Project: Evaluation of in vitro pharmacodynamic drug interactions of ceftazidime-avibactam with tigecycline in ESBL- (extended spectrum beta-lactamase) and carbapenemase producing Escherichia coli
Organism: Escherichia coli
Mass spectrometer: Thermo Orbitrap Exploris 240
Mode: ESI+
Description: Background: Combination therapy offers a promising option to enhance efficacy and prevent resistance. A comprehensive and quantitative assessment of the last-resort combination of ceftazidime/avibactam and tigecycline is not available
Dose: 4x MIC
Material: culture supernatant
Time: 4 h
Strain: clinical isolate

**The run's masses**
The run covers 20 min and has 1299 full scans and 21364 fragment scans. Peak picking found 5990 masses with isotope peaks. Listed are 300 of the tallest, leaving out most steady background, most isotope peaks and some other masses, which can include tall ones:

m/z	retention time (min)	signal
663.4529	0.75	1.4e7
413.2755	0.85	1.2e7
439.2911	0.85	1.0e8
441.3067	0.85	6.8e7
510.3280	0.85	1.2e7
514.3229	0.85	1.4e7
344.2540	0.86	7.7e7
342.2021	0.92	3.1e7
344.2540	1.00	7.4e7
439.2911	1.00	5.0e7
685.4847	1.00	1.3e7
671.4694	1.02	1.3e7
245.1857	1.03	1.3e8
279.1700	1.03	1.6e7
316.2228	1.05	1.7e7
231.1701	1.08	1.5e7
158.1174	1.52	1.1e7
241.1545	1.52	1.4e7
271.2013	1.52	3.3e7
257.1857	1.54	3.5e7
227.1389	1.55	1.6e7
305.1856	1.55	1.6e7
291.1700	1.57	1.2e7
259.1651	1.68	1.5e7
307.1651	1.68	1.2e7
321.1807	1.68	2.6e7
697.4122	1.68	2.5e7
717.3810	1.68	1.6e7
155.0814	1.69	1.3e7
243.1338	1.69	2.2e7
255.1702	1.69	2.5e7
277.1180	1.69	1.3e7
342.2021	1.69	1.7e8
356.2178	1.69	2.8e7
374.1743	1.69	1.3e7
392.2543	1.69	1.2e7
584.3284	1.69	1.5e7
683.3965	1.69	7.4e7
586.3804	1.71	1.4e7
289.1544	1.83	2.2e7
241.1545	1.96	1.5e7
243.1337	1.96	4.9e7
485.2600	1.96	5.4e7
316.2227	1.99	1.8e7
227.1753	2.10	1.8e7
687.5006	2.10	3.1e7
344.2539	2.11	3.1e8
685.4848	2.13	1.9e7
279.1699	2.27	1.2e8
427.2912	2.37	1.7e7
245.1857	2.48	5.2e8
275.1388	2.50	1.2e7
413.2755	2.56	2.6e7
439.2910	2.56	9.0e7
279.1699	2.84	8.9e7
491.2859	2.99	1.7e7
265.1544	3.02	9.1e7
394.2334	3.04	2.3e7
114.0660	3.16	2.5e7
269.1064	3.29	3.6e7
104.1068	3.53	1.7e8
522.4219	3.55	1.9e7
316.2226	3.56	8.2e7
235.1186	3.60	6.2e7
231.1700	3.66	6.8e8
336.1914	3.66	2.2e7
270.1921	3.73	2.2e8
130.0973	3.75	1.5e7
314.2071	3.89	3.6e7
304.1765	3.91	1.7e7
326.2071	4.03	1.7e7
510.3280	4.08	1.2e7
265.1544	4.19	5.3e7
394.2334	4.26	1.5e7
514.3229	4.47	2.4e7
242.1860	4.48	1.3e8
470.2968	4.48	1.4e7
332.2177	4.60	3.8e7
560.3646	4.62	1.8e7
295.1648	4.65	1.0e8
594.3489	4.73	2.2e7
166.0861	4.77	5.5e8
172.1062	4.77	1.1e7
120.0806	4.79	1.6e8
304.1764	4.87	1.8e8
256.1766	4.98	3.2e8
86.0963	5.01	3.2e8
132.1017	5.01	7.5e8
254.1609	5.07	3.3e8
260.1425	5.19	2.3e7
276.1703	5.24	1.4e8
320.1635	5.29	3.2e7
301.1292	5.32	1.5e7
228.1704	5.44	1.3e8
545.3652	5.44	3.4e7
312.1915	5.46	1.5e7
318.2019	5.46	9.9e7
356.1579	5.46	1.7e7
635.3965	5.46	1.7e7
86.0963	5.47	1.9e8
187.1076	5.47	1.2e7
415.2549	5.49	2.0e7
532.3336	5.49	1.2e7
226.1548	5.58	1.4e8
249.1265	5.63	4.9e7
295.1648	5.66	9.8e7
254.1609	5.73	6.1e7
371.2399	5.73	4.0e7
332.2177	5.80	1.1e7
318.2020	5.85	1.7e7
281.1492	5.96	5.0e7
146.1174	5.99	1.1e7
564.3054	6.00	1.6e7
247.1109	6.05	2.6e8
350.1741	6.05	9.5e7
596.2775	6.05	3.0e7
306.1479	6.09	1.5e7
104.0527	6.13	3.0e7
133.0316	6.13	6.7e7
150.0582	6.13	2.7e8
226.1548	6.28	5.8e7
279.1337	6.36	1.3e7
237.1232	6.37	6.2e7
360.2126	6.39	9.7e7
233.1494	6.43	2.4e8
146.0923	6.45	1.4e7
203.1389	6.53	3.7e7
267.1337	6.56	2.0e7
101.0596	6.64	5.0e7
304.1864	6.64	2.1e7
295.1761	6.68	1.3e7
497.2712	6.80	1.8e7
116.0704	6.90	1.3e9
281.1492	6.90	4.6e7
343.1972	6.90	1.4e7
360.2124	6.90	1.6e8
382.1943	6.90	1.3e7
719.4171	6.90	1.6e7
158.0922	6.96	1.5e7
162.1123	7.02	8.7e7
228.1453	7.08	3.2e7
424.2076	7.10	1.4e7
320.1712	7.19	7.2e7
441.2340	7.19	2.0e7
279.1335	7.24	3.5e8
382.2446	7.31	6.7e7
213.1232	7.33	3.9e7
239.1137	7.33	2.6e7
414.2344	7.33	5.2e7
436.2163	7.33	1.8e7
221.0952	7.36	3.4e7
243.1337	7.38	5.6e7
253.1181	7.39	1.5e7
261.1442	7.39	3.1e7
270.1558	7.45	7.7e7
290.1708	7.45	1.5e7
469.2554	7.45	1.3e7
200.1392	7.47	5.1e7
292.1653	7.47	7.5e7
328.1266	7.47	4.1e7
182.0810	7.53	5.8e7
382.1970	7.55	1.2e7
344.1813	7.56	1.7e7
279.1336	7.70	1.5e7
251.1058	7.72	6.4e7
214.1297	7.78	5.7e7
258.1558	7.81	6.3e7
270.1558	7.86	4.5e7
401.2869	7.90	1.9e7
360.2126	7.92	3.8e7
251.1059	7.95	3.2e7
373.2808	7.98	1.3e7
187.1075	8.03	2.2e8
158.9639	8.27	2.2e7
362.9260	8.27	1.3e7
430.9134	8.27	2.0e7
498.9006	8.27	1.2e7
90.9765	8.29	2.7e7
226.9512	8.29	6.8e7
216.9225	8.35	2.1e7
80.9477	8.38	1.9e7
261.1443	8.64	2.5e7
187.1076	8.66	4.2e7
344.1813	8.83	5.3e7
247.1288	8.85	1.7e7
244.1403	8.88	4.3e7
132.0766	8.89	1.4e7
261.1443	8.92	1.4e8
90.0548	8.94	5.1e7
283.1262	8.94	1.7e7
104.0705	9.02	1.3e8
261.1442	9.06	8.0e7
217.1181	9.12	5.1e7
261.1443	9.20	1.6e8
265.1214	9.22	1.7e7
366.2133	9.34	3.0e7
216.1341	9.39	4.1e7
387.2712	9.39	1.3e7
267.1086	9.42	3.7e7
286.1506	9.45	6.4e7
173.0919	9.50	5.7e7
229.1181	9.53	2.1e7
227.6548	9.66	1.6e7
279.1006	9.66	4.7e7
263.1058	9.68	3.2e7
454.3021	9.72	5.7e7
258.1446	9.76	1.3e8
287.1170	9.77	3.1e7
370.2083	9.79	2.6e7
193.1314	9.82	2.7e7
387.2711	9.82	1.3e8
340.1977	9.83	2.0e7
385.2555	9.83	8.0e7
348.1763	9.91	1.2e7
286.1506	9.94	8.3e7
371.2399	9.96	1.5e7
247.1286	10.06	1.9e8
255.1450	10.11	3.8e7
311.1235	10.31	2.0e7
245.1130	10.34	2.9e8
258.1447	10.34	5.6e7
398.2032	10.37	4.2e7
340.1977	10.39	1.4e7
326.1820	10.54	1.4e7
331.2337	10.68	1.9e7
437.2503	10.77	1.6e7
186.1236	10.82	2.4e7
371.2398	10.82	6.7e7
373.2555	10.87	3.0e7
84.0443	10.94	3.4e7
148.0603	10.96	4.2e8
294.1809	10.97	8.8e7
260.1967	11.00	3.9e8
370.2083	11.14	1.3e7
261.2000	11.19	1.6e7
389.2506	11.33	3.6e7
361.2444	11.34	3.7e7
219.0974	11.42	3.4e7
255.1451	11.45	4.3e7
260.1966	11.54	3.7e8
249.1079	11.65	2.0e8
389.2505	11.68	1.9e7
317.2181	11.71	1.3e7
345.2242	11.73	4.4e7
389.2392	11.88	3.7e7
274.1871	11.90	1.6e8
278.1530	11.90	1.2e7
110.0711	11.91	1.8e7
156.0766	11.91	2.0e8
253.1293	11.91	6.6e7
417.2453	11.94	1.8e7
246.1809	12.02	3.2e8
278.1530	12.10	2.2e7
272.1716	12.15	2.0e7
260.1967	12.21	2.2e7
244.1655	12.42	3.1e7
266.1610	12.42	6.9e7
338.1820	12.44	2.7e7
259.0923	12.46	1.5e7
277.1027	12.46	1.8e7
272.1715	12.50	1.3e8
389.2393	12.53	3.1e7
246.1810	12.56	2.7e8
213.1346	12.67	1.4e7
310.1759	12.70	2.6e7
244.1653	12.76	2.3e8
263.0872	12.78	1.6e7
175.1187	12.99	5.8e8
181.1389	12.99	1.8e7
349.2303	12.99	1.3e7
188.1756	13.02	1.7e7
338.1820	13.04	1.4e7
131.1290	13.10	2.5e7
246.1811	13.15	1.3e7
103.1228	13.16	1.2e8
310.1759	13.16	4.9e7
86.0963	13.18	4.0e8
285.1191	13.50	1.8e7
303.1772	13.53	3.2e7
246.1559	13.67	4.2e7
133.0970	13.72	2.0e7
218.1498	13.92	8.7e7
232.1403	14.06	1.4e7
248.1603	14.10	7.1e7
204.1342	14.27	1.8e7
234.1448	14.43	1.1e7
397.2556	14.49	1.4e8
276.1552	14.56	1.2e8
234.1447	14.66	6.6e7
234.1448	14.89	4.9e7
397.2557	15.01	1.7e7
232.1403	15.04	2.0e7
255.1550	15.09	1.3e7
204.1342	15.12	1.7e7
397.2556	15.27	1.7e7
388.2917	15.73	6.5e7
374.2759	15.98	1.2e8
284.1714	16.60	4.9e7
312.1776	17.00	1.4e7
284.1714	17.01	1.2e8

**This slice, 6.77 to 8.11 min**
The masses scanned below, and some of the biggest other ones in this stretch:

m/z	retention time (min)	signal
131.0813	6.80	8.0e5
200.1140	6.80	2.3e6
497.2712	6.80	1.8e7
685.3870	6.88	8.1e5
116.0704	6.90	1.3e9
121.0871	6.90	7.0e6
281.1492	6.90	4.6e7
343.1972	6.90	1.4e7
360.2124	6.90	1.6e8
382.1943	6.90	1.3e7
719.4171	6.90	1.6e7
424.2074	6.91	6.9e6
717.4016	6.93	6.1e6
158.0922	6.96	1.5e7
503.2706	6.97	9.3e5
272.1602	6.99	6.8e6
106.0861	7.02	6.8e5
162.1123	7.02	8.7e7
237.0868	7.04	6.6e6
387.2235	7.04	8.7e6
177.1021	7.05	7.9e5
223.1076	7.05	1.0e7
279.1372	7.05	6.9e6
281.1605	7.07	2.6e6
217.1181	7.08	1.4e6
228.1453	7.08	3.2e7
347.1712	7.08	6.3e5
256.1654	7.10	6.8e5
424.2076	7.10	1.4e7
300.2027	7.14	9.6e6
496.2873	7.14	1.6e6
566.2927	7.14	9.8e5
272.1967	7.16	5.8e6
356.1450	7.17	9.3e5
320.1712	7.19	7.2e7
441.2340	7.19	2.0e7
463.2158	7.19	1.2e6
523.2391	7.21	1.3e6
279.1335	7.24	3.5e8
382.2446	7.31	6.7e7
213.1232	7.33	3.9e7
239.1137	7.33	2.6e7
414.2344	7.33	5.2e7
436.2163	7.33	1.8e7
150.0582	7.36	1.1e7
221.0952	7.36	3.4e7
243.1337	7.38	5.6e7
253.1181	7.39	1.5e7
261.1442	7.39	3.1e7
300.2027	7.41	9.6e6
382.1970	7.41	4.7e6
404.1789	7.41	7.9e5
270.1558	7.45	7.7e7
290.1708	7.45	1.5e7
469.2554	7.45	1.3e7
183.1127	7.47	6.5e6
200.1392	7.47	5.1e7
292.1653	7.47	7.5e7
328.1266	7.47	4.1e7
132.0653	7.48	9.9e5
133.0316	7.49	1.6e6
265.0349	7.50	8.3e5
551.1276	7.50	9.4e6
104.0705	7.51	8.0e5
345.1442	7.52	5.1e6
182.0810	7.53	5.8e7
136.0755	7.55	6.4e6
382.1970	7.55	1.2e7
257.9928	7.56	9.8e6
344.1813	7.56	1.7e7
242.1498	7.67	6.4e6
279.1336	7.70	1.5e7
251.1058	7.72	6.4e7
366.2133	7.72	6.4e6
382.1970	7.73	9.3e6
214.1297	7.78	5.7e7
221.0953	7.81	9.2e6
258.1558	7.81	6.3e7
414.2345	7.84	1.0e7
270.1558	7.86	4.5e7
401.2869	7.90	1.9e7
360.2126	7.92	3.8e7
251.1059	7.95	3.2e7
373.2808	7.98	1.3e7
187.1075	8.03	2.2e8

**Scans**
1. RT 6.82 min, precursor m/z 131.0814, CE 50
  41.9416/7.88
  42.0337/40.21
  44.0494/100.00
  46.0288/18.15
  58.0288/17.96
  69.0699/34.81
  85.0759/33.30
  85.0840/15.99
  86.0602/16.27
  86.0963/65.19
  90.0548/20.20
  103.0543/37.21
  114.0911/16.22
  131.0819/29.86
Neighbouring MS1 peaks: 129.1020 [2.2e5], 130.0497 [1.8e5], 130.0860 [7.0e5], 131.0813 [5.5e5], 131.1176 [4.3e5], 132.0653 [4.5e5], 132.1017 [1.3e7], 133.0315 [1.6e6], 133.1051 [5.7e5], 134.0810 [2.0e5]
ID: C5H11N2O2+; most likely C5H10N2O2 as [M+H]+. No structure assigned. Estimated probability 0.94. Class: Carboxylic acids and derivatives.
Peaks:
- m/z 42.0337 C2H4N+ (C3H7NO2 lost)
- m/z 44.0494 C2H6N+ (C3H5NO2 lost)
- m/z 46.0288 CH4NO+ (C4H7NO lost)
- m/z 58.0288 C2H4NO+ (C3H7NO lost)
- m/z 85.0759 C4H9N2+ (CH2O2 lost)
- m/z 86.0602 C4H8NO+ (CH3NO lost)
- m/z 90.0548 C3H8NO2+ (C2H3N lost)
- m/z 131.0819 C5H11N2O2+ precursor

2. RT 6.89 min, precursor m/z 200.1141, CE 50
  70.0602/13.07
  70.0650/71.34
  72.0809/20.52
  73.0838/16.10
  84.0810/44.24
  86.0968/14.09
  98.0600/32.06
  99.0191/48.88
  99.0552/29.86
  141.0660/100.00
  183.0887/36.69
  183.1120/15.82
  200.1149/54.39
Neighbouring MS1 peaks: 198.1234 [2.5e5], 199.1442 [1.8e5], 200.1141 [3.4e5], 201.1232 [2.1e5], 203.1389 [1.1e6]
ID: C7H14N5O2+; most likely C7H13N5O2 as [M+H]+. No structure assigned. Estimated probability 0.88.
Peaks:
- m/z 70.0650 C4H8N+
- m/z 72.0809 C4H10N+
- m/z 84.0810 C5H10N+
- m/z 86.0968 C5H12N+
- m/z 98.0600 C5H8NO+
- m/z 99.0191 C3H3N2O2+
- m/z 99.0552 C4H7N2O+
- m/z 141.0660 C6H9N2O2+ (CH5N3 lost)
- m/z 183.1120 C7H13N5O+•
- m/z 200.1149 C7H14N5O2+ precursor
Possible structures for C7H13N5O2 [M+H]+ (probability):
- 2-[3-(2,5-dioxoimidazolidin-4-yl)propyl]guanidine, NC(N)=NCCCC1NC(=O)NC1=O 0.18
- 2-[(1S)-1-(2,5-dioxoimidazolidin-4-yl)propyl]guanidine, CCC(N=C(N)N)C1NC(=O)NC1=O 0.07
- not listed 0.75

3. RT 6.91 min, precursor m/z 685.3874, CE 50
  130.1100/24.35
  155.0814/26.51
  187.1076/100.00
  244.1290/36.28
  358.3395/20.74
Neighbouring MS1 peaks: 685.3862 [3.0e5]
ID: C30H53N8O10+; most likely C15H26N4O5 as [2M+H]+. No structure assigned. Estimated probability 0.90. Class: Polypeptides. Another ion of the same compound would help confirm this.
Peaks:
- m/z 155.0814 C7H11N2O2+
- m/z 187.1076 C8H15N2O3+
- m/z 244.1290 C10H18N3O4+

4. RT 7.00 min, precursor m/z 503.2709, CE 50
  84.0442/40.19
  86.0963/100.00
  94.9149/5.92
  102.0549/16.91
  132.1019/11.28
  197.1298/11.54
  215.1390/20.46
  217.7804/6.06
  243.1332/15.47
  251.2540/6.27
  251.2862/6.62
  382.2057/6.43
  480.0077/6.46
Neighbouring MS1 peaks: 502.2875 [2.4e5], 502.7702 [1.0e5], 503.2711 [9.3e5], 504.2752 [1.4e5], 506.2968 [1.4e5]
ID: C22H39N4O9+; most likely C22H38N4O9 as [M+H]+. No structure assigned. Estimated probability 0.98. Class: Polypeptides.
Peaks:
- m/z 84.0442 C4H6NO+
- m/z 86.0963 C5H12N+
- m/z 102.0549 C4H8NO2+
- m/z 132.1019 C6H14NO2+
- m/z 215.1390 C10H19N2O3+
- m/z 243.1332 C11H19N2O4+

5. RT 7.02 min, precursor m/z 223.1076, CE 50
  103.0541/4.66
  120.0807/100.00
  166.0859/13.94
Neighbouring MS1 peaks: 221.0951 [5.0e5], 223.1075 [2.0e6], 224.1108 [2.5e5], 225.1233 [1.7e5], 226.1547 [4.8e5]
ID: Composition C11H15N2O3+; not identified further. Estimated probability 1.00. Class: Carboxylic acids and derivatives.
Peaks:
- m/z 103.0541 C8H7+
- m/z 120.0807 C8H10N+
- m/z 166.0859 C9H12NO2+ (C2H3NO lost)

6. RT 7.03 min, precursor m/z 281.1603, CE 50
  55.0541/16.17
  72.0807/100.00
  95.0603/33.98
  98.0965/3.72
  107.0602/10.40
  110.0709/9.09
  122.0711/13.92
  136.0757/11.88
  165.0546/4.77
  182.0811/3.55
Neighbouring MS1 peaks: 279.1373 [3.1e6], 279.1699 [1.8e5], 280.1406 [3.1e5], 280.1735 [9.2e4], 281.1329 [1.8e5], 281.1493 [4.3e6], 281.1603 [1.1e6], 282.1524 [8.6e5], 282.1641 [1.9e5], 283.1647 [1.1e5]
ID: Composition C13H21N4O3+; not identified further. Another ion of the same compound would help confirm this. Estimated probability 0.93.
Peaks:
- m/z 55.0541 C4H7+
- m/z 72.0807 C4H10N+
- m/z 95.0603 C5H7N2+
- m/z 107.0602 C6H7N2+
- m/z 110.0709 C5H8N3+
- m/z 122.0711 C6H8N3+
- m/z 136.0757 C8H10NO+
- m/z 165.0546 C9H9O3+

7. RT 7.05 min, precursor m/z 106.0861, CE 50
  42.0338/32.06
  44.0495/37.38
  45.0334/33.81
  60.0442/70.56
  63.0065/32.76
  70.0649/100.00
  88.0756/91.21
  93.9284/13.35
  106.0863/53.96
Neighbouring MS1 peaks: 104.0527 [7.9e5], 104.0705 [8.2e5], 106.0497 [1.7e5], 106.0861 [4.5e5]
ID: Level 3: C4H11NO2 | [M+H]+ | Diethanolamine or isomer | OCCNCCO. Compound class: Organic nitrogen compounds / Organonitrogen compounds.
Peaks:
- m/z 42.0338 C2H4N+
- m/z 44.0495 C2H6N+ (C2H6O2 lost)
- m/z 45.0334 C2H5O+ (C2H7NO lost)
- m/z 70.0649 C4H8N+ (2 H2O lost)
- m/z 88.0756 C4H10NO+ (H2O lost)
- m/z 106.0863 C4H12NO2+ precursor

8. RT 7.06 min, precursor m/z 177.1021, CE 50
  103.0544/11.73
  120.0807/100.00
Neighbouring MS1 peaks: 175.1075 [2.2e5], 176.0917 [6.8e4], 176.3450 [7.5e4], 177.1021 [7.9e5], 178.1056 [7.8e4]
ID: Composition C10H13N2O+; not identified further. Possibly formed in the source. Estimated probability 1.00.
Peaks:
- m/z 103.0544 C8H7+ (C2H6N2O lost)
- m/z 120.0807 C8H10N+ (C2H3NO lost)

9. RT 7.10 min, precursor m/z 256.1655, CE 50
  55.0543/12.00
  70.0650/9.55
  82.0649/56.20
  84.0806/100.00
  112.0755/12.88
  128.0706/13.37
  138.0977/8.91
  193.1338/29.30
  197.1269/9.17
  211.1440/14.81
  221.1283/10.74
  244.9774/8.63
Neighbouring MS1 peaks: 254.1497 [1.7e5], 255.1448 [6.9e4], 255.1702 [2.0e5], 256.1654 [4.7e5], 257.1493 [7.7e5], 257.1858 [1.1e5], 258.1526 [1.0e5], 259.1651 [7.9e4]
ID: C12H22N3O3+; most likely C12H21N3O3 as [M+H]+. No structure assigned. Estimated probability 0.80. Class: Carboxylic acids and derivatives.
Peaks:
- m/z 55.0543 C4H7+
- m/z 70.0650 C4H8N+
- m/z 82.0649 C5H8N+
- m/z 84.0806 C5H10N+
- m/z 112.0755 C6H10NO+
- m/z 128.0706 C6H10NO2+
- m/z 193.1338 C11H17N2O+ (CH5NO2 lost)
- m/z 211.1440 C11H19N2O2+ (CH3NO lost)
- m/z 221.1283 C12H17N2O2+ (H2O + NH3 lost)
Possible structures for C12H21N3O3 [M+H]+ (probability):
- Pyrrolysine, CC1CC=NC1C(=O)NCCCCC(N)C(=O)O 0.31
- NC(CCCCNC(=O)C1CCCC=N1)C(=O)O 0.06
- not listed 0.63

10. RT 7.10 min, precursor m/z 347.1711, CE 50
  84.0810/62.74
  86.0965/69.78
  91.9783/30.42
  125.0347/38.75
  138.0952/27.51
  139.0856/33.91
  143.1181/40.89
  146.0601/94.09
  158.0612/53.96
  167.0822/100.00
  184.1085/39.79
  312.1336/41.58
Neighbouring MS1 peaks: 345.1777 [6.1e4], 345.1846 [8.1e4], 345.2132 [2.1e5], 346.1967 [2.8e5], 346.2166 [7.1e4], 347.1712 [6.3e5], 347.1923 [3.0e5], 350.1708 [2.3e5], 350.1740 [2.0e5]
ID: Tentative composition C17H23N4O4+. Estimated probability 0.51.
Peaks:
- m/z 84.0810 C5H10N+
- m/z 86.0965 C5H12N+
- m/z 125.0347 C5H5N2O2+
- m/z 139.0856 C7H11N2O+
- m/z 143.1181 C7H15N2O+
- m/z 146.0601 C9H8NO+
- m/z 167.0822 C8H11N2O2+
- m/z 184.1085 C8H14N3O2+
- m/z 312.1336 C17H18N3O3+ (H2O + NH3 lost)

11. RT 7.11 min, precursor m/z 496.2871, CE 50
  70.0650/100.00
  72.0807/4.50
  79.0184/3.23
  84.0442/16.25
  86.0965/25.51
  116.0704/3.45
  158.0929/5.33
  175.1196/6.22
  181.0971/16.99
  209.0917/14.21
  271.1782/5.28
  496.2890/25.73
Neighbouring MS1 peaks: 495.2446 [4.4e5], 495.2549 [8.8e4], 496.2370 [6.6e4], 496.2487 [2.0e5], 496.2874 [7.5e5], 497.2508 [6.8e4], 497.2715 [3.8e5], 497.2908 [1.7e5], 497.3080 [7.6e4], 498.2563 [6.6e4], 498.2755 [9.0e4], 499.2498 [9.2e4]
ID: Composition C22H38N7O6+; not identified further. Estimated probability 0.98. Class: Polypeptides.
Peaks:
- m/z 70.0650 C4H8N+
- m/z 72.0807 C4H10N+
- m/z 84.0442 C4H6NO+
- m/z 86.0965 C5H12N+
- m/z 158.0929 C6H12N3O2+
- m/z 175.1196 C6H15N4O2+
- m/z 181.0971 C9H13N2O2+
- m/z 209.0917 C10H13N2O3+
- m/z 496.2890 C22H38N7O6+ precursor

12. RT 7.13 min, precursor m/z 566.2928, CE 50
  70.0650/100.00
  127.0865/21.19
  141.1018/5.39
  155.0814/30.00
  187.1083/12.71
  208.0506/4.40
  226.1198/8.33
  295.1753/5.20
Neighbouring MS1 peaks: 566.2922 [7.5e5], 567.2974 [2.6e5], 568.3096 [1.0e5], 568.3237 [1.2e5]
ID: Composition C25H40N7O8+; not identified further. Estimated probability 0.97. Class: Polypeptides.
Peaks:
- m/z 70.0650 C4H8N+
- m/z 127.0865 C6H11N2O+
- m/z 141.1018 C7H13N2O+
- m/z 155.0814 C7H11N2O2+
- m/z 187.1083 C8H15N2O3+
- m/z 295.1753 C13H27O7+

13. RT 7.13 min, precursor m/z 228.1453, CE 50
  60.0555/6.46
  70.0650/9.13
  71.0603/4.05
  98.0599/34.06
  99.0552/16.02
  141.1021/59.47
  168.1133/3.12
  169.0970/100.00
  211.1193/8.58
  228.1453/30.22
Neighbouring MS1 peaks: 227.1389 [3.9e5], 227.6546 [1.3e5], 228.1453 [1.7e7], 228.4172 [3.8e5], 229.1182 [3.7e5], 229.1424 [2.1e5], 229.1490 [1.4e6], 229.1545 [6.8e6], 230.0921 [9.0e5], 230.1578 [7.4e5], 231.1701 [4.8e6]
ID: C9H18N5O2+; most likely C9H17N5O2 as [M+H]+. No structure assigned. Estimated probability 0.98. Class: Carboxylic acids and derivatives.
Peaks:
- m/z 70.0650 C4H8N+
- m/z 71.0603 C3H7N2+
- m/z 98.0599 C5H8NO+
- m/z 99.0552 C4H7N2O+
- m/z 141.1021 C7H13N2O+ (C2H5N3O lost)
- m/z 169.0970 C8H13N2O2+ (CH5N3 lost)
- m/z 211.1193 C9H15N4O2+ (NH3 lost)
- m/z 228.1453 C9H18N5O2+ precursor
Possible structures for C9H17N5O2 [M+H]+ (probability):
- CC1NC(=O)C(CCCNC(=N)N)NC1=O (in silico) 0.15
- not listed 0.85

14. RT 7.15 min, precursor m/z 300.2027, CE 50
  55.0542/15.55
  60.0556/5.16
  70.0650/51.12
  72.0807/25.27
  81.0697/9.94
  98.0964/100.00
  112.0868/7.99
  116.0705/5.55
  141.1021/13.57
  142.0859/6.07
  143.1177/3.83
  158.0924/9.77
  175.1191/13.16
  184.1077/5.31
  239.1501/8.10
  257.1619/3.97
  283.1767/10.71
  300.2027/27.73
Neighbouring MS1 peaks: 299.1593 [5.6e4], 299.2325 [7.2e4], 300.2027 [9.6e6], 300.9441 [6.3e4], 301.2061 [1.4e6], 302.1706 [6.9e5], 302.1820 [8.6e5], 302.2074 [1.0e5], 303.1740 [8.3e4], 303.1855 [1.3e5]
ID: Level 3: related to the [M+H]+ ion of isoleucylarginine, CCC(C)C(N)C(=O)NC(CCCN=C(N)N)C(=O)O, with +C (+12.0000 Da). That gives C13H25N5O3 ([M+H]+). The link is tentative.
Peaks:
- m/z 70.0650 C4H8N+
- m/z 72.0807 C4H10N+
- m/z 81.0697 C6H9+
- m/z 98.0964 C6H12N+
- m/z 112.0868 C5H10N3+
- m/z 116.0705 C5H10NO2+
- m/z 141.1021 C7H13N2O+
- m/z 142.0859 C7H12NO2+
- m/z 143.1177 C7H15N2O+
- m/z 158.0924 C6H12N3O2+
- m/z 175.1191 C6H15N4O2+
- m/z 283.1767 C13H23N4O3+ (NH3 lost)
- m/z 300.2027 C13H26N5O3+ precursor

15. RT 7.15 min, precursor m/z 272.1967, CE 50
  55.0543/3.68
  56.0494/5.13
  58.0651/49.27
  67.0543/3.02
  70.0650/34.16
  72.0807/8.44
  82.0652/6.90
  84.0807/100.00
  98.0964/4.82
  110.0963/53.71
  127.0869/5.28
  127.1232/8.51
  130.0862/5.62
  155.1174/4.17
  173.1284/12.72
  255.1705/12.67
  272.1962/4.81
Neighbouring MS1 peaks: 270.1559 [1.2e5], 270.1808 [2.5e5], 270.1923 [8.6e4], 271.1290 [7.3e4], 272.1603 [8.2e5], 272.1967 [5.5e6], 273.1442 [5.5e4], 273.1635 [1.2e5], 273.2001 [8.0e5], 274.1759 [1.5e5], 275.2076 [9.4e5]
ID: C13H26N3O3+; most likely C13H25N3O3 as [M+H]+. No structure assigned. Estimated probability 0.87. Class: Carboxylic acids and derivatives.
Peaks:
- m/z 56.0494 C3H6N+
- m/z 58.0651 C3H8N+
- m/z 70.0650 C4H8N+
- m/z 72.0807 C4H10N+
- m/z 82.0652 C5H8N+
- m/z 84.0807 C5H10N+
- m/z 98.0964 C6H12N+
- m/z 110.0963 C7H12N+
- m/z 127.0869 C6H11N2O+
- m/z 127.1232 C7H15N2+
- m/z 130.0862 C6H12NO2+
- m/z 155.1174 C8H15N2O+
- m/z 173.1284 C8H17N2O2+ (C5H9NO lost)
- m/z 255.1705 C13H23N2O3+ (NH3 lost)
- m/z 272.1962 C13H26N3O3+ precursor

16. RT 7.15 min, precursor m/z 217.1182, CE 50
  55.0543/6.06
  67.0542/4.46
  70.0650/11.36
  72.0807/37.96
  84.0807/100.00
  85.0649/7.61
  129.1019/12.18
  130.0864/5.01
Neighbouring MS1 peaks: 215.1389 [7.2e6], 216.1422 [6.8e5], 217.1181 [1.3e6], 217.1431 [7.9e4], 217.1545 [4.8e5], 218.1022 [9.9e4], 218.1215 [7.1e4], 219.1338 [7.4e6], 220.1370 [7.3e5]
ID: C9H17N2O4+; most likely C9H16N2O4 as [M+H]+. No structure assigned. Estimated probability 0.96. Class: Carboxylic acids and derivatives.
Peaks:
- m/z 55.0543 C4H7+
- m/z 67.0542 C5H7+
- m/z 70.0650 C4H8N+
- m/z 72.0807 C4H10N+
- m/z 84.0807 C5H10N+
- m/z 85.0649 C5H9O+
- m/z 129.1019 C6H13N2O+ (C3H4O3 lost)
- m/z 130.0864 C6H12NO2+ (C3H5NO2 lost)
Possible structures for C9H16N2O4 [M+H]+ (probability):
- 2,5-Bis(acetylamino)pentanoic acid, CC(=O)NCCCC(NC(C)=O)C(=O)O 0.05
- 6-acetamido-2-formamidohexanoic acid, CC(=O)NCCCCC(NC=O)C(=O)O 0.04
- 6-amino-2-(2-oxopropanoylamino)hexanoic acid, CC(=O)C(=O)NC(CCCCN)C(=O)O (in silico) 0.03
- 2-acetamido-6-formamidohexanoic acid, CC(=O)NC(CCCCNC=O)C(=O)O (in silico) 0.03
- not listed 0.85

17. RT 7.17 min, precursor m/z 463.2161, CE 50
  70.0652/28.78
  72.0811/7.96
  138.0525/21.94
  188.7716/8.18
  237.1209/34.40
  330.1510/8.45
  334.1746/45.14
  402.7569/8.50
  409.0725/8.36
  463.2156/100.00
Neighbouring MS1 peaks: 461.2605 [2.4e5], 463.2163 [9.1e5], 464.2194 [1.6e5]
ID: C20H32N4NaO7+; most likely C20H32N4O7 as [M+Na]+. No structure assigned. Estimated probability 0.96. Class: Polypeptides.
Peaks:
- m/z 70.0652 C4H8N+
- m/z 72.0811 C4H10N+
- m/z 138.0525 C5H9NNaO2+
- m/z 237.1209 C10H18N2NaO3+
- m/z 334.1746 C17H27NaO5+•
- m/z 463.2156 C20H32N4NaO7+ precursor
Possible structures for C20H32N4O7 [M+Na]+ (probability):
- CC(C)C(NC(=O)C1CCCN1)C(=O)N1CCCC1C(=O)NC(CCC(=O)O)C(=O)O (in silico) 0.05
- CC(C)C(N)C(=O)N1CCCC1C(=O)N1CCCC1C(=O)NC(CCC(=O)O)C(=O)O (in silico) 0.04
- CC(C)C(NC(=O)C1CCCN1C(=O)C(N)CCC(=O)O)C(=O)N1CCCC1C(=O)O (in silico) 0.03
- not listed 0.88

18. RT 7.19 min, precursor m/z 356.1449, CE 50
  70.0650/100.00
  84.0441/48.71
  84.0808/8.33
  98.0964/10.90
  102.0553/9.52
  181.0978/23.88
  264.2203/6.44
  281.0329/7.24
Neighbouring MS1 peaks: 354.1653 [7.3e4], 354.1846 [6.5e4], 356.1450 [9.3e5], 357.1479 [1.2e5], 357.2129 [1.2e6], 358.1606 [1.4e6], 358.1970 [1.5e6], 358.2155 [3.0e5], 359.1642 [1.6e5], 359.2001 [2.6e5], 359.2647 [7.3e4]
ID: Composition C15H22N3O7+; not identified further. Estimated probability 1.00.
Peaks:
- m/z 70.0650 C4H8N+
- m/z 84.0441 C4H6NO+
- m/z 84.0808 C5H10N+
- m/z 98.0964 C6H12N+
- m/z 102.0553 C4H8NO2+
- m/z 181.0978 C9H13N2O2+
Possible structures (probability):
- Glu-Pro-Glu, NC(CCC(=O)O)C(=O)N1CCCC1C(=O)NC(CCC(=O)O)C(=O)O as [M+H-H2O]+ 0.07
- Glu-Glu-Pro, NC(CCC(=O)O)C(=O)NC(CCC(=O)O)C(=O)N1CCCC1C(=O)O as [M+H-H2O]+ 0.05
- O=C(O)CCC(NC(=O)C1CCCN1C(=O)C1CCC(=O)N1)C(=O)O as [M+H]+ (in silico) 0.04
- not listed 0.84

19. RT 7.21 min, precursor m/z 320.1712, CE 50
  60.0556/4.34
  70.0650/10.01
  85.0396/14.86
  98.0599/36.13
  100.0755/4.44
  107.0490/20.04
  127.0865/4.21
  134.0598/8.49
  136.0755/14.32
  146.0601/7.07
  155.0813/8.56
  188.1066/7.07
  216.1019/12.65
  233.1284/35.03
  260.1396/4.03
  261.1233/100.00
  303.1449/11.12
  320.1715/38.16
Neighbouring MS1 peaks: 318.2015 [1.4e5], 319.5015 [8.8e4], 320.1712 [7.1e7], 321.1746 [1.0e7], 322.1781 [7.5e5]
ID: C15H22N5O3+; most likely C15H21N5O3 as [M+H]+. No structure assigned. Estimated probability 0.99.
Peaks:
- m/z 70.0650 C4H8N+
- m/z 85.0396 C3H5N2O+
- m/z 98.0599 C5H8NO+
- m/z 100.0755 C5H10NO+
- m/z 107.0490 C7H7O+
- m/z 127.0865 C6H11N2O+
- m/z 134.0598 C8H8NO+
- m/z 136.0755 C8H10NO+
- m/z 146.0601 C9H8NO+
- m/z 155.0813 C7H11N2O2+
- m/z 188.1066 C12H14NO+
- m/z 216.1019 C13H14NO2+
- m/z 233.1284 C13H17N2O2+ (C2H5N3O lost)
- m/z 260.1396 C14H18N3O2+ (CH4N2O lost)
- m/z 261.1233 C14H17N2O3+ (CH5N3 lost)
- m/z 303.1449 C15H19N4O3+ (NH3 lost)
- m/z 320.1715 C15H22N5O3+ precursor
Possible structures for C15H21N5O3 [M+H]+ (probability):
- N=C(N)NCCCC1NC(=O)C(Cc2ccc(O)cc2)NC1=O 0.50
- not listed 0.50

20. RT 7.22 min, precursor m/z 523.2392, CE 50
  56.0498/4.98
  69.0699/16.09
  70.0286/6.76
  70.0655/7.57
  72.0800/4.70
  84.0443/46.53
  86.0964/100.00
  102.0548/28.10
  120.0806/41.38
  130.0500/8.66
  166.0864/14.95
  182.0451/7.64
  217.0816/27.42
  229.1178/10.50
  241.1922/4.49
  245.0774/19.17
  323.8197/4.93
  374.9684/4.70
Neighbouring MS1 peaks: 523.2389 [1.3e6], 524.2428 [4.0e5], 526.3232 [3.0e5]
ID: C24H35N4O9+; most likely C24H34N4O9 as [M+H]+. No structure assigned. Estimated probability 1.00.
Peaks:
- m/z 56.0498 C3H6N+
- m/z 69.0699 C5H9+
- m/z 70.0286 C3H4NO+
- m/z 70.0655 C4H8N+
- m/z 72.0800 C4H10N+
- m/z 84.0443 C4H6NO+
- m/z 86.0964 C5H12N+
- m/z 102.0548 C4H8NO2+
- m/z 120.0806 C8H10N+
- m/z 130.0500 C5H8NO3+
- m/z 166.0864 C9H12NO2+
- m/z 182.0451 C8H8NO4+
- m/z 217.0816 C8H13N2O5+
- m/z 229.1178 C10H17N2O4+
- m/z 245.0774 C9H13N2O6+
Possible structures for C24H34N4O9 [M+H]+ (probability):
- CCC(C)C(N)C(=O)NC(CC(=O)O)C(=O)NC(CCC(=O)O)C(=O)NC(Cc1ccccc1)C(=O)O (in silico) 0.16
- not listed 0.84

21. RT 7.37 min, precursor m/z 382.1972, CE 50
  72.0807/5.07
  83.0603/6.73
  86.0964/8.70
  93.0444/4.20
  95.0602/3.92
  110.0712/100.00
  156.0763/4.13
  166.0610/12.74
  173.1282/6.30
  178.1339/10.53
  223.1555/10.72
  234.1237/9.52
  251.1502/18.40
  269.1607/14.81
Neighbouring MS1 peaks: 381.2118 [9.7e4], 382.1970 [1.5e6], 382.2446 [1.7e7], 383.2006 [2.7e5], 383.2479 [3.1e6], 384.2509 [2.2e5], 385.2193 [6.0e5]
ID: [M+H]+ of C18H27N3O6; a weak lead is Thr-Val-Tyr, CC(C)C(NC(=O)C(N)C(C)O)C(=O)NC(Cc1ccc(O)cc1)C(=O)O or something close to it. Estimated probability 0.52. The spectrum may be mixed.
Peaks:
- m/z 72.0807 C4H10N+
- m/z 83.0603 C4H7N2+
- m/z 86.0964 C5H12N+
- m/z 93.0444 C5H5N2+
- m/z 110.0712 C5H8N3+
- m/z 156.0763 C6H10N3O2+
- m/z 166.0610 C7H8N3O2+
- m/z 173.1282 C8H17N2O2+
- m/z 178.1339 C10H16N3+
- m/z 234.1237 C12H16N3O2+
Possible structures for C18H27N3O6 [M+H]+ (probability):
- Thr-Val-Tyr, CC(C)C(NC(=O)C(N)C(C)O)C(=O)NC(Cc1ccc(O)cc1)C(=O)O 0.36
- not listed 0.64

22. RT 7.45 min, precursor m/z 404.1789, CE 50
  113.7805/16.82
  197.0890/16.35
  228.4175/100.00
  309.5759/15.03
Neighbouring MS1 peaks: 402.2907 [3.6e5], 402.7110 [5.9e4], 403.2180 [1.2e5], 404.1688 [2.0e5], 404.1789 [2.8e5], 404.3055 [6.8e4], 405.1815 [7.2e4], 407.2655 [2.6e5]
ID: Elutes with scan 21, and together they fit one molecule, C18H27N3O6, as [M+H]+ there and [M+Na]+ here. So this ion is probably C18H27N3NaO6+.

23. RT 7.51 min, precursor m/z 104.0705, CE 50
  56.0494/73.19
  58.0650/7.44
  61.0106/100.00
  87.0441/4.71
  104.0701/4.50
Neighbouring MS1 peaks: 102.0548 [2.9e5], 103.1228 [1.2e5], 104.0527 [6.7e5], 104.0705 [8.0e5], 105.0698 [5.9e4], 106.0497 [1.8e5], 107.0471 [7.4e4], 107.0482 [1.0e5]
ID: C4H10NO2+; most likely C4H9NO2 as [M+H]+. No structure assigned. Some main peaks are unassigned, so the spectrum may be mixed.

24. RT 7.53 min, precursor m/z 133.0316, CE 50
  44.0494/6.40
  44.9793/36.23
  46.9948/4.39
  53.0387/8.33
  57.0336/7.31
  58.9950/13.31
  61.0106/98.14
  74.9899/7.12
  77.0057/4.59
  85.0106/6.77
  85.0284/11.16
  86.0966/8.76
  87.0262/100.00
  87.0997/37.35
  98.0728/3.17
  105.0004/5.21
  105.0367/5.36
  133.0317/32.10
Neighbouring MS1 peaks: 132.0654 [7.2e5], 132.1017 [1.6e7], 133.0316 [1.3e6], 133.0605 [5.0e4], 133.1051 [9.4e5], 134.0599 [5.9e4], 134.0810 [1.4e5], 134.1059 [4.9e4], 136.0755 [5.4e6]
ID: C5H9O2S+; most likely C5H8O2S as [M+H]+. No structure assigned. Estimated probability 0.73.
Peaks:
- m/z 44.9793 CHS+ (C4H8O2 lost)
- m/z 46.9948 CH3S+ (C4H6O2 lost)
- m/z 53.0387 C4H5+ (CH4O2S lost)
- m/z 57.0336 C3H5O+ (C2H4OS lost)
- m/z 58.9950 C2H3S+ (C3H6O2 lost)
- m/z 61.0106 C2H5S+ (C3H4O2 lost)
- m/z 74.9899 C2H3OS+ (C3H6O lost)
- m/z 77.0057 C2H5OS+ (C3H4O lost)
- m/z 85.0106 C4H5S+ (CH4O2 lost)
- m/z 85.0284 C4H5O2+ (CH4S lost)
- m/z 87.0262 C4H7S+ (CH2O2 lost)
- m/z 105.0004 C3H5O2S+ (C2H4 lost)
- m/z 105.0367 C4H9OS+ (CO lost)
- m/z 133.0317 C5H9O2S+ precursor
Possible structures for C5H8O2S [M+H]+ (probability):
- 3-methylsulfanyloxolan-2-one, CSC1CCOC1=O 0.19
- not listed 0.81

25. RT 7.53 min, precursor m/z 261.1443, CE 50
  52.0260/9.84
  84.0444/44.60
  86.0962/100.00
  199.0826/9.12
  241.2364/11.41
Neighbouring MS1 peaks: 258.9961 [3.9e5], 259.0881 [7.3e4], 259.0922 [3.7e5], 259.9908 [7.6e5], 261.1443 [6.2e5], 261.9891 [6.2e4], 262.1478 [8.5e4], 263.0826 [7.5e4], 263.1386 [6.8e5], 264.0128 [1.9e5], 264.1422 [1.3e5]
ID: C11H21N2O5+; most likely C11H20N2O5 as [M+H]+. No structure assigned. Estimated probability 0.91. Class: Carboxylic acids and derivatives.
Peaks:
- m/z 84.0444 C4H6NO+
- m/z 86.0962 C5H12N+
Possible structures for C11H20N2O5 [M+H]+ (probability):
- gamma-Glu-Ile, CCC(C)C(NC(=O)CCC(N)C(=O)O)C(=O)O 0.28
- gamma-Glutamylleucine, CC(C)CC(NC(=O)CCC(N)C(=O)O)C(=O)O 0.11
- Glu-Leu, CC(C)CC(NC(=O)C(N)CCC(=O)O)C(=O)O 0.04
- Leu-Glu, CC(C)CC(N)C(=O)NC(CCC(=O)O)C(=O)O 0.04
- not listed 0.53

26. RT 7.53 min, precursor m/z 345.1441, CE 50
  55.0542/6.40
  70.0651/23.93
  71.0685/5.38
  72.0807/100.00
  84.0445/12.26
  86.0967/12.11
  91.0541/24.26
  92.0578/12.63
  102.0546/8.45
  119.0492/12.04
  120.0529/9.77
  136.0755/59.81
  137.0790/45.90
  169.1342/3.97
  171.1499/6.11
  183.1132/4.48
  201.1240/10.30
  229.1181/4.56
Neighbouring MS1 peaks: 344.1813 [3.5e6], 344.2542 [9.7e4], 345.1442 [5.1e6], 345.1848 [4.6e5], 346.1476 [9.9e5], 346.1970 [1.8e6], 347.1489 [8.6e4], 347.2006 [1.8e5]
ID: [M+H]+ of C18H20N2O5; a weak lead is Tyr-Tyr, NC(Cc1ccc(O)cc1)C(=O)NC(Cc1ccc(O)cc1)C(=O)O or something close to it. Estimated probability 0.70. Class: Carboxylic acids and derivatives.
Peaks:
- m/z 55.0542 C4H7+
- m/z 70.0651 C4H8N+
- m/z 72.0807 C4H10N+
- m/z 84.0445 C4H6NO+
- m/z 86.0967 C5H12N+
- m/z 91.0541 C7H7+
- m/z 102.0546 C4H8NO2+
- m/z 119.0492 C8H7O+
- m/z 136.0755 C8H10NO+
- m/z 183.1132 C9H15N2O2+
- m/z 229.1181 C10H17N2O4+
Possible structures for C18H20N2O5 [M+H]+ (probability):
- Tyr-Tyr, NC(Cc1ccc(O)cc1)C(=O)NC(Cc1ccc(O)cc1)C(=O)O 0.35
- not listed 0.65

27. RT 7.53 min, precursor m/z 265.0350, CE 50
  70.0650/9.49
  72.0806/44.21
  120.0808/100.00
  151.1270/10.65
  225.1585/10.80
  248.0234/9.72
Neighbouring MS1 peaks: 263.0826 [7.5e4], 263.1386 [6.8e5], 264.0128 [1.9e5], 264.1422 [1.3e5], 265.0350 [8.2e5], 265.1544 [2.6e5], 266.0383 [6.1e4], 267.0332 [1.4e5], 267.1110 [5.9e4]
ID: No confident match or formula.

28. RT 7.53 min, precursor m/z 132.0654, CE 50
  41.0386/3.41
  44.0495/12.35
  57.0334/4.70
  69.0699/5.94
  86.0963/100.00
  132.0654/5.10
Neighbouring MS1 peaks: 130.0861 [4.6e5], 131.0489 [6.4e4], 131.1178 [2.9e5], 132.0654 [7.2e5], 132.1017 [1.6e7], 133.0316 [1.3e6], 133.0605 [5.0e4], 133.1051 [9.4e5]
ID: Composition C5H10NO3+; not identified further. Some main peaks are unassigned, so the spectrum may be mixed. The spectrum may be mixed.

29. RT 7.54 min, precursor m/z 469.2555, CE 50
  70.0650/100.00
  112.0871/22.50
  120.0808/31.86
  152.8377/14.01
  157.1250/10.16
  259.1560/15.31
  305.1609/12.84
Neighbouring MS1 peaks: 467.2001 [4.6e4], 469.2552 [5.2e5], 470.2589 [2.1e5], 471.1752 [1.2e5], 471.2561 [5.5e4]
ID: [M+H]+ of C24H32N6O4; a weak lead is Arg-Phe-Phe, NC(N)=NCCCC(N)C(=O)NC(Cc1ccccc1)C(=O)NC(Cc1ccccc1)C(=O)O or something close to it. Estimated probability 0.67. Class: Polypeptides.
Peaks:
- m/z 70.0650 C4H8N+
- m/z 112.0871 C5H10N3+
- m/z 120.0808 C8H10N+
- m/z 259.1560 C14H19N4O+
- m/z 305.1609 C15H21N4O3+

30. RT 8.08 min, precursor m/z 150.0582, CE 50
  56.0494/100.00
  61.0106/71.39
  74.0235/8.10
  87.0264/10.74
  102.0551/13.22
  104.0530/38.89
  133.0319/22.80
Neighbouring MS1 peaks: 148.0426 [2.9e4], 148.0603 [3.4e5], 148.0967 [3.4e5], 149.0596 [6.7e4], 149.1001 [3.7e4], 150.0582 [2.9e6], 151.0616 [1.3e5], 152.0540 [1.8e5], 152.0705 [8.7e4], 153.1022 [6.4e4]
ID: Neutral formula C5H11NO2S ([M+H]+); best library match Methionine, SMILES CSCCC(N)C(=O)O. (Organic acids and derivatives > Carboxylic acids and derivatives).
Peaks:
- m/z 56.0494 C3H6N+ (C2H6O2S lost)
- m/z 61.0106 C2H5S+ (C3H7NO2 lost)
- m/z 74.0235 C2H4NO2+ (C3H8S lost)
- m/z 87.0264 C4H7S+ (CH5NO2 lost)
- m/z 102.0551 C4H8NO2+ (CH4S lost)
- m/z 104.0530 C4H10NS+ (CH2O2 lost)
- m/z 133.0319 C5H9O2S+ (NH3 lost)

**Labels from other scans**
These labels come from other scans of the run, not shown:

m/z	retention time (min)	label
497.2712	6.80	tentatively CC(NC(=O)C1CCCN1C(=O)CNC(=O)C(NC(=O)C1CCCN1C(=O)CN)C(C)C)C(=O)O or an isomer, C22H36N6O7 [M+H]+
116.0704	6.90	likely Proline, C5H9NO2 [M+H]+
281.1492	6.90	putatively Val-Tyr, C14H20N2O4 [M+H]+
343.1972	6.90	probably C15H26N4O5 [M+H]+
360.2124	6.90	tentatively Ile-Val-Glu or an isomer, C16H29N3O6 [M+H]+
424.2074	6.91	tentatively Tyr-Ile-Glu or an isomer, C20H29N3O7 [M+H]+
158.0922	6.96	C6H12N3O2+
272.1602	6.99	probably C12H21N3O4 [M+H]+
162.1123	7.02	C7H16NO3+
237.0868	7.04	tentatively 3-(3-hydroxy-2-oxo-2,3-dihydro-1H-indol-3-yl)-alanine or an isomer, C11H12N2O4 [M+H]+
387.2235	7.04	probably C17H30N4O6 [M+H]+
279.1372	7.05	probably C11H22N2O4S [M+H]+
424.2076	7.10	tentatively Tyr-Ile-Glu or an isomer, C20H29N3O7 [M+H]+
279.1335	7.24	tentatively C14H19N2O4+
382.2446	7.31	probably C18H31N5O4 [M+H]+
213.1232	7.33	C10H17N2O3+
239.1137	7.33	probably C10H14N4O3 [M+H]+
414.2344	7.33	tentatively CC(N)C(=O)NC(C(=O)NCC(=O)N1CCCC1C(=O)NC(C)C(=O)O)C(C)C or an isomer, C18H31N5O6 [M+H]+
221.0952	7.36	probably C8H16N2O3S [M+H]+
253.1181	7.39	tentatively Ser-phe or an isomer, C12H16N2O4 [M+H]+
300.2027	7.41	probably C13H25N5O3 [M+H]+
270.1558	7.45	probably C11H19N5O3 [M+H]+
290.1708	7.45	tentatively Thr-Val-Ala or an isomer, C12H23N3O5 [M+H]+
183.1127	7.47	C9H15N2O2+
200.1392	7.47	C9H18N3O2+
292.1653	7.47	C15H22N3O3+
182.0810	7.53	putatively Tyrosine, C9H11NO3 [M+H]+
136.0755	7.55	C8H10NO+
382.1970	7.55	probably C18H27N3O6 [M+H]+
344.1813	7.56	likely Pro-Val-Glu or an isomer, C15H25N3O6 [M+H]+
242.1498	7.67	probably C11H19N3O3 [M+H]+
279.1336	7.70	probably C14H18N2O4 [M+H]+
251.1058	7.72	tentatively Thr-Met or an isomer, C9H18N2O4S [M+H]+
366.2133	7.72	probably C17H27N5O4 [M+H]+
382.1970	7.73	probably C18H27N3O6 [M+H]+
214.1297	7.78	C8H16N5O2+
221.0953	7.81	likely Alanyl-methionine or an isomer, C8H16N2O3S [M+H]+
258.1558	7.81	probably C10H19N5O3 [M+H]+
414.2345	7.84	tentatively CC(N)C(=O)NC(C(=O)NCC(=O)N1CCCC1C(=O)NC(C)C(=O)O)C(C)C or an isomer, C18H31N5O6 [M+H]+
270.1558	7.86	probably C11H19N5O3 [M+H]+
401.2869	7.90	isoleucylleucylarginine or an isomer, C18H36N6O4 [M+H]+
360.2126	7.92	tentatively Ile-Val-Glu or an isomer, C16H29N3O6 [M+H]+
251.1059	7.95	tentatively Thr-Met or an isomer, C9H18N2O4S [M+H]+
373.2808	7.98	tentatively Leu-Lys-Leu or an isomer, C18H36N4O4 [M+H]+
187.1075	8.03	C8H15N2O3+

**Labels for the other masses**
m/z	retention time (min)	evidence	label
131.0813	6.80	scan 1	probably C5H10N2O2 [M+H]+
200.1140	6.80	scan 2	probably C7H13N5O2 [M+H]+
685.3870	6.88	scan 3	probably C15H26N4O5 [2M+H]+
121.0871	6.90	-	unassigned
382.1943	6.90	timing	probably [M+Na]+ of the molecule that gives 360.2124 (tentatively Ile-Val-Glu or an isomer)
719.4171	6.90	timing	probably [2M+H]+ of the molecule that gives 360.2124 (tentatively Ile-Val-Glu or an isomer)
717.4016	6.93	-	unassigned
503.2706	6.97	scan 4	probably C22H38N4O9 [M+H]+
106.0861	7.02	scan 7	tentatively Diethanolamine or an isomer, C4H11NO2 [M+H]+, usually a lab contaminant
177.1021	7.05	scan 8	C10H13N2O+
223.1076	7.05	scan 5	C11H15N2O3+
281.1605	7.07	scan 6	probably C13H21N4O3+
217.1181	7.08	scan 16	probably C9H16N2O4 [M+H]+
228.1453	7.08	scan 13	probably C9H17N5O2 [M+H]+
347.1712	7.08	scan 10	tentatively C17H23N4O4+
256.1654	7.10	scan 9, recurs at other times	probably C12H21N3O3 [M+H]+ (perhaps background, or a peak's tail)
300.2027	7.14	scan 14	probably C13H25N5O3 [M+H]+
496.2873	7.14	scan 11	C22H38N7O6+
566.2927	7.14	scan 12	C25H40N7O8+
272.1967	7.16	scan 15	probably C13H25N3O3 [M+H]+
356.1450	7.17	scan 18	C15H22N3O7+
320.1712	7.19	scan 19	probably C15H21N5O3 [M+H]+
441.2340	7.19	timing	probably [M+H]+ of the molecule that gives 463.2158 (C20H32N4O7)
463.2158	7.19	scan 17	probably C20H32N4O7 [M+Na]+
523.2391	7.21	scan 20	probably C24H34N4O9 [M+H]+
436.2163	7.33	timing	probably [M+Na]+ of the molecule that gives 414.2344 (C18H31N5O6)
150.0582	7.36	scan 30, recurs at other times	putatively Methionine, C5H11NO2S [M+H]+ (perhaps background, or a peak's tail)
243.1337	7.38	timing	probably [M+H-H2O]+ of the molecule that gives 261.1442 (C11H20N2O5)
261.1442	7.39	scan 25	probably C11H20N2O5 [M+H]+
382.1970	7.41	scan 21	tentatively Thr-Val-Tyr or an isomer, C18H27N3O6 [M+H]+ (the spectrum may be mixed)
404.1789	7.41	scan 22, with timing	probably [M+Na]+ of the molecule that gives 382.1970 (tentatively Thr-Val-Tyr or an isomer)
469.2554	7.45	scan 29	tentatively Arg-Phe-Phe or an isomer, C24H32N6O4 [M+H]+
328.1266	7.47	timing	probably [M+K]+ of the molecule that gives 290.1708 (tentatively Thr-Val-Ala or an isomer)
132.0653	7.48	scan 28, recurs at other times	probably C5H10NO3+ (the spectrum may be mixed) (perhaps background, or a peak's tail)
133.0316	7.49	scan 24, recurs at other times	probably C5H8O2S [M+H]+ (perhaps background, or a peak's tail)
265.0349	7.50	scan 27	unassigned
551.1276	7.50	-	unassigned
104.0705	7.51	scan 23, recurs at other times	probably C4H9NO2 [M+H]+ (the spectrum may be mixed) (perhaps background, or a peak's tail)
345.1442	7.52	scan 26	tentatively Tyr-Tyr or an isomer, C18H20N2O5 [M+H]+
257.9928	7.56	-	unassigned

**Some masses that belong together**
- At 6.90 min, 3 masses probably come from one molecule, tentatively Ile-Val-Glu or an isomer (C16H29N3O6): 360.2124 [M+H]+, 382.1943 [M+Na]+ and 719.4171 [2M+H]+.
- At 7.19 min, 2 masses probably come from one molecule, C20H32N4O7: 463.2158 [M+Na]+ and 441.2340 [M+H]+.
- At 7.33 min, 2 masses probably come from one molecule, tentatively CC(N)C(=O)NC(C(=O)NCC(=O)N1CCCC1C(=O)NC(C)C(=O)O)C(C)C or an isomer (C18H31N5O6): 414.2344 [M+H]+ and 436.2163 [M+Na]+.
- At 7.39 min, 2 masses probably come from one molecule, C11H20N2O5: 261.1442 [M+H]+ and 243.1337 [M+H-H2O]+.
- At 7.41 min, 2 masses probably come from one molecule, tentatively Thr-Val-Tyr or an isomer (C18H27N3O6): 382.1970 [M+H]+ and 404.1789 [M+Na]+.
- At 7.45 min, 2 masses probably come from one molecule, tentatively Thr-Val-Ala or an isomer (C12H23N3O5): 290.1708 [M+H]+ and 328.1266 [M+K]+.